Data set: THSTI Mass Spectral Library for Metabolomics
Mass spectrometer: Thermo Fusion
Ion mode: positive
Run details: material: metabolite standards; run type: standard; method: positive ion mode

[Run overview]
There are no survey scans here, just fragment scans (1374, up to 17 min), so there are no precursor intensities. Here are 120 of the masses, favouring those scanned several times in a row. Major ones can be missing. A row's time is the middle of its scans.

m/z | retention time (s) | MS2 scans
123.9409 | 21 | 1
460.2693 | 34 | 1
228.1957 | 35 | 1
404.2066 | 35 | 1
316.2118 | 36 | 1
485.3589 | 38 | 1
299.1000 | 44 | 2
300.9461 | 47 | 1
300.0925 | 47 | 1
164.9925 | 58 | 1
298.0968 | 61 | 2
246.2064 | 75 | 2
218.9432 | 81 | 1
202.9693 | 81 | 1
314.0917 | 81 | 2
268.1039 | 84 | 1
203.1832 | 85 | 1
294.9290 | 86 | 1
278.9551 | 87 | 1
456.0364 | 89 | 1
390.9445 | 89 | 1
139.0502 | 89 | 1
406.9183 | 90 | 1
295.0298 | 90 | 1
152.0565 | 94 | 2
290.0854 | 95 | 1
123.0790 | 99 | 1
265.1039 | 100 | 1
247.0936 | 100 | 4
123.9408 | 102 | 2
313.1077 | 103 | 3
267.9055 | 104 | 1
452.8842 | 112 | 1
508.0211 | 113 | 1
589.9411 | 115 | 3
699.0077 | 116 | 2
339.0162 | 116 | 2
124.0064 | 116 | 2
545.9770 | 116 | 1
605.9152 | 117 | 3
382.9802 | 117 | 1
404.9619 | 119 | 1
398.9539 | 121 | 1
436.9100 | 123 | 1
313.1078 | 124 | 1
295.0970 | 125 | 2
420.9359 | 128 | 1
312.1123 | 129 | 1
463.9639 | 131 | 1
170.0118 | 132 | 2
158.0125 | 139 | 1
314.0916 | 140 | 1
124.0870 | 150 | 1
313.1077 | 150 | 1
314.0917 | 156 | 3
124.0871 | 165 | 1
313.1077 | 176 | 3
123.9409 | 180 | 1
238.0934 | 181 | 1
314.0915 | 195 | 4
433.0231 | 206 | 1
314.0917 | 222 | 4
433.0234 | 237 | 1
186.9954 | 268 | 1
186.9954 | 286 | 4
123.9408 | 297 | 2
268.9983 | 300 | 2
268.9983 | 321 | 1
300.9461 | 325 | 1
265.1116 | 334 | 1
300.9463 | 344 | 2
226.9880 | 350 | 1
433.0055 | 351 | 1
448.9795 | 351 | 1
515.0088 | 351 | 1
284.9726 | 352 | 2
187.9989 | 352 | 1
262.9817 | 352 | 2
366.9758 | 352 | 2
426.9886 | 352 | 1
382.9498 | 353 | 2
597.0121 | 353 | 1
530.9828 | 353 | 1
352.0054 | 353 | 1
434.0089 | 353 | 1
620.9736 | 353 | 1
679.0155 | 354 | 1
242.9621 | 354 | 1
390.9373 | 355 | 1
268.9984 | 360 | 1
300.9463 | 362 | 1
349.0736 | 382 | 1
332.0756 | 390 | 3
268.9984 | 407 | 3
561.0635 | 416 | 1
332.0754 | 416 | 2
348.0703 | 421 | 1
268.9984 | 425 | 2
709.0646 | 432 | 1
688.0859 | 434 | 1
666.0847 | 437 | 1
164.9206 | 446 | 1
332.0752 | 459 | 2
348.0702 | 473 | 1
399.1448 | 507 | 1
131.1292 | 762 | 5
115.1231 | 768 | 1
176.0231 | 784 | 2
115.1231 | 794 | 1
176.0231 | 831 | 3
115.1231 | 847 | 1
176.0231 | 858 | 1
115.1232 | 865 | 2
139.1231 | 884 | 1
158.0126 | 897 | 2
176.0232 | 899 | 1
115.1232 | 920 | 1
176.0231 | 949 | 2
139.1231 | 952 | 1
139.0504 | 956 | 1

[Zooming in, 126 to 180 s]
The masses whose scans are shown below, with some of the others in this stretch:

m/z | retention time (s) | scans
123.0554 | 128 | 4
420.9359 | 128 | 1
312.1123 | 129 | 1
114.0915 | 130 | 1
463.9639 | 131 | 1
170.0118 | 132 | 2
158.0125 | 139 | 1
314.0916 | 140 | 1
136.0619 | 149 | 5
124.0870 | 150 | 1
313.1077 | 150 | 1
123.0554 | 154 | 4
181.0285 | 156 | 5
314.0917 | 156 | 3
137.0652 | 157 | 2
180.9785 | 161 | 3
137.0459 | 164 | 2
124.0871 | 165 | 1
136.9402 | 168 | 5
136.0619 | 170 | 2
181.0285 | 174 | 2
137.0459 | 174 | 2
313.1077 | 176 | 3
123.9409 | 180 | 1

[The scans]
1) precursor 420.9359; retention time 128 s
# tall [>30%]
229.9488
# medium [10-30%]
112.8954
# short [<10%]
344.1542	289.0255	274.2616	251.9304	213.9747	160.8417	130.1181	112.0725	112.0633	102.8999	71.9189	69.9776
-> Likely inorganic or metal-containing ion. Estimated probability 0.65.

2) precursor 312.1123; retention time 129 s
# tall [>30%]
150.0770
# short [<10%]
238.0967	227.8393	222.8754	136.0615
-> Best ion formula, uncertain: C12H18N5O3S+. Estimated probability 0.89.
Fragment ions:
  136.0615 C5H6N5+
  150.0770 C6H8N5+

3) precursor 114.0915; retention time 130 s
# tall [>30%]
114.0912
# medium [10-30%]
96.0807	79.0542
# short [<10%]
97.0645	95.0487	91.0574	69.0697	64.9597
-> The ion is C6H12NO+. Estimated probability 1.00.
Fragment ions:
  69.0697 C5H9+ (loss of CH3NO)
  79.0542 C6H7+ (loss of H2O + NH3)
  96.0807 C6H10N+ (loss of H2O)
  97.0645 C6H9O+ (loss of NH3)
  114.0912 precursor

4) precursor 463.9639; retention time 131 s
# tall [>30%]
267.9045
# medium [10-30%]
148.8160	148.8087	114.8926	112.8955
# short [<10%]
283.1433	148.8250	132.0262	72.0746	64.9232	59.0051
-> Likely inorganic or metal-containing ion. Estimated probability 0.65.

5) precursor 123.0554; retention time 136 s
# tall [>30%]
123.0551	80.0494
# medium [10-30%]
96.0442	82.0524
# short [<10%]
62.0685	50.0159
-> Ion C6H7N2O+, likely [M+H]+ of C6H6N2O; structure open. Estimated probability 0.98.
Fragment ions:
  80.0494 C5H6N+ (loss of HNCO)
  96.0442 C5H6NO+ (loss of HCN)
  123.0551 precursor

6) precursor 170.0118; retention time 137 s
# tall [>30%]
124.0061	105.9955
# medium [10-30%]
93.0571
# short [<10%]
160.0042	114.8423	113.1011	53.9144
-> Ion C3H8NO5S+, likely [M+H]+ of C3H7NO5S; structure open. Estimated probability 0.95.
Fragment ions:
  105.9955 C2H4NO2S+ (loss of CH2O2 + H2O)
  124.0061 C2H6NO3S+ (loss of CH2O2)
Possible structures for C3H7NO5S [M+H]+ (probability):
  15% cysteic acid, NC(CS(=O)(=O)O)C(=O)O
  85% something else

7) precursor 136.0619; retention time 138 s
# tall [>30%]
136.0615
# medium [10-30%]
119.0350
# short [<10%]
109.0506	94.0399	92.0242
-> The ion is C5H6N5+. Estimated probability 1.00.
Fragment ions:
  92.0242 C4H2N3+ (loss of CH4N2)
  94.0399 C4H4N3+ (loss of CH2N2)
  109.0506 C4H5N4+ (loss of HCN)
  119.0350 C5H3N4+ (loss of NH3)
  136.0615 precursor

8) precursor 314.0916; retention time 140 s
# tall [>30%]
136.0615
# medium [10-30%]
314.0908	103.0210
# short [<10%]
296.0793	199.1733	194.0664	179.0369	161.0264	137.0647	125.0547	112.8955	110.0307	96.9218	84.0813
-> Ion C11H16N5O4S+, likely [M+H]+ of C11H15N5O4S; structure open. Estimated probability 0.86.
Fragment ions:
  103.0210 C4H7OS+
  136.0615 C5H6N5+
  314.0908 precursor

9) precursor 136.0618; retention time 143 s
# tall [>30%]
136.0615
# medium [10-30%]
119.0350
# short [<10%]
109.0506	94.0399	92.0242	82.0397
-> [M+H]+ of Adenine (C5H5N5); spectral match. Nc1ncnc2[nH]cnc12.
Fragment ions:
  82.0397 C3H4N3+ (loss of C2H2N2)
  92.0242 C4H2N3+ (loss of CH4N2)
  94.0399 C4H4N3+ (loss of CH2N2)
  109.0506 C4H5N4+ (loss of HCN)
  119.0350 C5H3N4+ (loss of NH3)
  136.0615 precursor

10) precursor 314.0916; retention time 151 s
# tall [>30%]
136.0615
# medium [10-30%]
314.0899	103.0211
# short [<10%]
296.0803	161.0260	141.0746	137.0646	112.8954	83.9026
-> Ion C11H16N5O4S+, likely [M+H]+ of C11H15N5O4S; structure open. Estimated probability 0.86.
Fragment ions:
  103.0211 C4H7OS+
  136.0615 C5H6N5+
  161.0260 C6H9O3S+
  314.0899 precursor

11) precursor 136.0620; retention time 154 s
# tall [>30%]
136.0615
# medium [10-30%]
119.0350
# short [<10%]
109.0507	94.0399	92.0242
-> The ion is C5H6N5+. Estimated probability 1.00.
Fragment ions:
  92.0242 C4H2N3+ (loss of CH4N2)
  94.0399 C4H4N3+ (loss of CH2N2)
  109.0507 C4H5N4+ (loss of HCN)
  119.0350 C5H3N4+ (loss of NH3)
  136.0615 precursor

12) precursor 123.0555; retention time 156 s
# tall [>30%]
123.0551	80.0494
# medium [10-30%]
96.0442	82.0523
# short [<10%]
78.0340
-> Tentatively Nicotinamide, NC(=O)c1cccnc1 (C6H6N2O, [M+H]+). Estimated probability 0.59.
Fragment ions:
  78.0340 C5H4N+ (loss of CH3NO)
  80.0494 C5H6N+ (loss of HNCO)
  96.0442 C5H6NO+ (loss of HCN)
  123.0551 precursor
Possible structures for C6H6N2O [M+H]+ (probability):
  59% Nicotinamide, NC(=O)c1cccnc1
  23% Isonicotinamide, NC(=O)c1ccncc1
  18% something else

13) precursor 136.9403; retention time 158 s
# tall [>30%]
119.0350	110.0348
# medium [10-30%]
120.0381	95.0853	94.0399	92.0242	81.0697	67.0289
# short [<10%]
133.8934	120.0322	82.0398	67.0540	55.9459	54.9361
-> No confident match or formula.

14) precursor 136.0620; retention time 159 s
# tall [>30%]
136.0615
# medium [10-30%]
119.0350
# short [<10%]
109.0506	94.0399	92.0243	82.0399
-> Putatively Adenine (C5H5N5, [M+H]+): Nc1ncnc2[nH]cnc12.
Fragment ions:
  82.0399 C3H4N3+ (loss of C2H2N2)
  92.0243 C4H2N3+ (loss of CH4N2)
  94.0399 C4H4N3+ (loss of CH2N2)
  109.0506 C4H5N4+ (loss of HCN)
  119.0350 C5H3N4+ (loss of NH3)
  136.0615 precursor

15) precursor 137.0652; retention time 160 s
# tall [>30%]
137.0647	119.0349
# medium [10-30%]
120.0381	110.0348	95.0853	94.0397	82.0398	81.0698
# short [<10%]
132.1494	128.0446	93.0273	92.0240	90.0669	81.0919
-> The ion is C5H6N5+. The selected precursor is its M+1 isotope peak.

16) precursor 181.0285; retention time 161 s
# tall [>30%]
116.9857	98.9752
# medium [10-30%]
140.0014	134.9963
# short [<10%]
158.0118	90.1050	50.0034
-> Reads as calcium adduct ion (CaC6H9N2O2+). Estimated probability 0.89.

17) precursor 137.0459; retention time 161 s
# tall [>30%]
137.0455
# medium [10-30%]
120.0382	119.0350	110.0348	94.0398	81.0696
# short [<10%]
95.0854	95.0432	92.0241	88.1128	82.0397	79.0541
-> Level 3: C5H4N4O | [M+H]+ | Hypoxanthine or isomer | n1c[nH]c(=O)c2nc[nH]c12.
Fragment ions:
  82.0397 C3H4N3+ (loss of C2HNO)
  92.0241 C4H2N3+ (loss of CH3NO)
  94.0398 C4H4N3+ (loss of HNCO)
  110.0348 C4H4N3O+ (loss of HCN)
  119.0350 C5H3N4+ (loss of H2O)
  137.0455 precursor

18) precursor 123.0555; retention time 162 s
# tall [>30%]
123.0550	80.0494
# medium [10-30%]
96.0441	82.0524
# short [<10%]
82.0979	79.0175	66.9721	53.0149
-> Tentatively Nicotinamide, NC(=O)c1cccnc1 (C6H6N2O, [M+H]+). Estimated probability 0.61.
Fragment ions:
  79.0175 C5H3O+ (loss of CH4N2)
  80.0494 C5H6N+ (loss of HNCO)
  96.0441 C5H6NO+ (loss of HCN)
  123.0550 precursor
Possible structures for C6H6N2O [M+H]+ (probability):
  61% Nicotinamide, NC(=O)c1cccnc1
  30% Isonicotinamide, NC(=O)c1ccncc1
  9% something else

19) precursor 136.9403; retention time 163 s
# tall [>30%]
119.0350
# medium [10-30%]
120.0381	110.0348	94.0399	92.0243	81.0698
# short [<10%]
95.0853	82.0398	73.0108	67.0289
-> Not annotated.

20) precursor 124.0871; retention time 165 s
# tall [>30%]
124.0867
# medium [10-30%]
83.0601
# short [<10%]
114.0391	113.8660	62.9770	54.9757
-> The ion is C6H10N3+.

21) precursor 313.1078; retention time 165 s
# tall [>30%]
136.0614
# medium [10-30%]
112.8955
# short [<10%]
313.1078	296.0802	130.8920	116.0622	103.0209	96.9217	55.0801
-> By mass alone: 136.0614 C5H6N5+. Commonly read as 136.0614 (protonated adenine), though other structures fit. Tentative formulas, best first: C11H17N6O3S+ 0.09.

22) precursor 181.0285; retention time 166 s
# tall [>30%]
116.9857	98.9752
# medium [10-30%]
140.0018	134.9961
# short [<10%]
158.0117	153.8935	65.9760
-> Reads as calcium adduct ion (CaC6H9N2O2+). Estimated probability 0.89.

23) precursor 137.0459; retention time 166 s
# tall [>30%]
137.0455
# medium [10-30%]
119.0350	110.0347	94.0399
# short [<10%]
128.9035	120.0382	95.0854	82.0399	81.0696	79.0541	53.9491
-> Tentatively Hypoxanthine, Oc1ncnc2nc[nH]c12 (C5H4N4O, [M+H]+). Estimated probability 0.66.
Fragment ions:
  82.0399 C3H4N3+ (loss of C2HNO)
  94.0399 C4H4N3+ (loss of HNCO)
  110.0347 C4H4N3O+ (loss of HCN)
  119.0350 C5H3N4+ (loss of H2O)
  137.0455 precursor
Possible structures for C5H4N4O [M+H]+ (probability):
  66% Hypoxanthine, Oc1ncnc2nc[nH]c12
  7% Allopurinol, Oc1ncnc2n[nH]cc12
  27% something else

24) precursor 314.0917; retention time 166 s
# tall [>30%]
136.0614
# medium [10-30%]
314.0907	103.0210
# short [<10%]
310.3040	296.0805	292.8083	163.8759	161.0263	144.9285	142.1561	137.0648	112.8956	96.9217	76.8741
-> Tentative formulas, best first: C11H16N5O4S+ 0.78. Top candidate: [M+H]+ of C11H15N5O4S. Under C11H16N5O4S+: fragments: 136.0614 C5H6N5+, 103.0210 C4H7OS+.

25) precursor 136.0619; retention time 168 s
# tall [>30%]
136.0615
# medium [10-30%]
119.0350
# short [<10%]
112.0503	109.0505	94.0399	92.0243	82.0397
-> Adenine, C5H5N5, [M+H]+, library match (level 2). SMILES Nc1ncnc2[nH]cnc12.
Fragment ions:
  82.0397 C3H4N3+ (loss of C2H2N2)
  92.0243 C4H2N3+ (loss of CH4N2)
  94.0399 C4H4N3+ (loss of CH2N2)
  109.0505 C4H5N4+ (loss of HCN)
  119.0350 C5H3N4+ (loss of NH3)
  136.0615 precursor

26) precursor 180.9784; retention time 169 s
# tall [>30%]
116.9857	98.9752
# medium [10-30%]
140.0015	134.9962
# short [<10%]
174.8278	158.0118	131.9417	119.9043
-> Likely inorganic or metal-containing ion. Estimated probability 0.80.

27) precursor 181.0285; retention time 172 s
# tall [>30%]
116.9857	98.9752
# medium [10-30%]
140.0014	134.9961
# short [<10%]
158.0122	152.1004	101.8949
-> Reads as calcium adduct ion (CaC6H9N2O2+). Estimated probability 0.89.

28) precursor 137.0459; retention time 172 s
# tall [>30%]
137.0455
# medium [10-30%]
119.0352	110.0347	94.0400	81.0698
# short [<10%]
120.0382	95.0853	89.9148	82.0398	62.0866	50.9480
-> Tentatively Hypoxanthine, Oc1ncnc2nc[nH]c12 (C5H4N4O, [M+H]+). Estimated probability 0.67. Likely class: Imidazopyrimidines.
Fragment ions:
  82.0398 C3H4N3+ (loss of C2HNO)
  94.0400 C4H4N3+ (loss of HNCO)
  110.0347 C4H4N3O+ (loss of HCN)
  119.0352 C5H3N4+ (loss of H2O)
  137.0455 precursor
Possible structures for C5H4N4O [M+H]+ (probability):
  67% Hypoxanthine, Oc1ncnc2nc[nH]c12
  7% Allopurinol, Oc1ncnc2n[nH]cc12
  26% something else

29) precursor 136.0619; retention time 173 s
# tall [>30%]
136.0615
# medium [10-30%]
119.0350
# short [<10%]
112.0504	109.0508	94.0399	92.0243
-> The ion is C5H6N5+. Estimated probability 1.00.
Fragment ions:
  92.0243 C4H2N3+ (loss of CH4N2)
  94.0399 C4H4N3+ (loss of CH2N2)
  109.0508 C4H5N4+ (loss of HCN)
  119.0350 C5H3N4+ (loss of NH3)
  136.0615 precursor

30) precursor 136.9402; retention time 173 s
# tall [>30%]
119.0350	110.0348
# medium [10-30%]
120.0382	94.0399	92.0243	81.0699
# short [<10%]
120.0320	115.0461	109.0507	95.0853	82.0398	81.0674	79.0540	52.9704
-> Not annotated.

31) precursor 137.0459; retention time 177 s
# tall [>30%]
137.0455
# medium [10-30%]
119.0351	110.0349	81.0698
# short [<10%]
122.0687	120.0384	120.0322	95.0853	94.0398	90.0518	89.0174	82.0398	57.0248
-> Tentatively Hypoxanthine, Oc1ncnc2nc[nH]c12 (C5H4N4O, [M+H]+). Estimated probability 0.66.
Fragment ions:
  82.0398 C3H4N3+ (loss of C2HNO)
  94.0398 C4H4N3+ (loss of HNCO)
  110.0349 C4H4N3O+ (loss of HCN)
  119.0351 C5H3N4+ (loss of H2O)
  137.0455 precursor
Possible structures for C5H4N4O [M+H]+ (probability):
  66% Hypoxanthine, Oc1ncnc2nc[nH]c12
  7% Allopurinol, Oc1ncnc2n[nH]cc12
  27% something else

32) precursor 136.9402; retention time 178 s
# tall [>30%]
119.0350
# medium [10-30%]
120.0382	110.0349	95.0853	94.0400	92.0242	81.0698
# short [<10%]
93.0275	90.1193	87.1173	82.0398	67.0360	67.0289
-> Unknown.

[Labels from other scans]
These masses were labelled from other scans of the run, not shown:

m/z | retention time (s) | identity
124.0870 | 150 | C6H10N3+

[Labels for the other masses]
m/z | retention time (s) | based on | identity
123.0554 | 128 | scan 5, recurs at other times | probably C6H6N2O [M+H]+ (perhaps background, or a peak's tail)
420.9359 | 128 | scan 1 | probably an inorganic or metal-containing ion
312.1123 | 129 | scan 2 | tentatively C12H18N5O3S+
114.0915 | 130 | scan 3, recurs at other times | C6H12NO+ (perhaps background, or a peak's tail)
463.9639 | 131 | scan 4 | probably an inorganic or metal-containing ion
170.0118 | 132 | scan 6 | probably C3H7NO5S [M+H]+
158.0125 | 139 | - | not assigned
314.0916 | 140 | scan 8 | probably C11H15N5O4S [M+H]+
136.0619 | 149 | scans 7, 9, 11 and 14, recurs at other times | putatively Adenine, C5H5N5 [M+H]+ (perhaps background, or a peak's tail)
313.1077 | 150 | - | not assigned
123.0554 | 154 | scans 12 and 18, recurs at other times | tentatively Nicotinamide, C6H6N2O [M+H]+ (perhaps background, or a peak's tail)
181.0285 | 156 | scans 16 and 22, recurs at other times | probably a calcium adduct ion (perhaps background, or a peak's tail)
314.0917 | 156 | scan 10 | probably C11H15N5O4S [M+H]+
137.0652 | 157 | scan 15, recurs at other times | perhaps an isotope peak of C5H6N5+ (perhaps background, or a peak's tail)
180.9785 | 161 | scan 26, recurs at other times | probably an inorganic or metal-containing ion (perhaps background, or a peak's tail)
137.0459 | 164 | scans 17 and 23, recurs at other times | tentatively Hypoxanthine or an isomer, C5H4N4O [M+H]+ (perhaps background, or a peak's tail)
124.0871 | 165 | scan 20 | probably C6H10N3+
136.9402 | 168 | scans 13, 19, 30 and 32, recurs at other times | not assigned (perhaps background, or a peak's tail)
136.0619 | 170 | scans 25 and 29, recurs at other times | putatively Adenine, C5H5N5 [M+H]+ (perhaps background, or a peak's tail)
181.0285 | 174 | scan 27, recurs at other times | probably a calcium adduct ion (perhaps background, or a peak's tail)
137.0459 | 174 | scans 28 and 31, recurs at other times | tentatively Hypoxanthine, C5H4N4O [M+H]+ (perhaps background, or a peak's tail)
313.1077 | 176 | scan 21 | not assigned
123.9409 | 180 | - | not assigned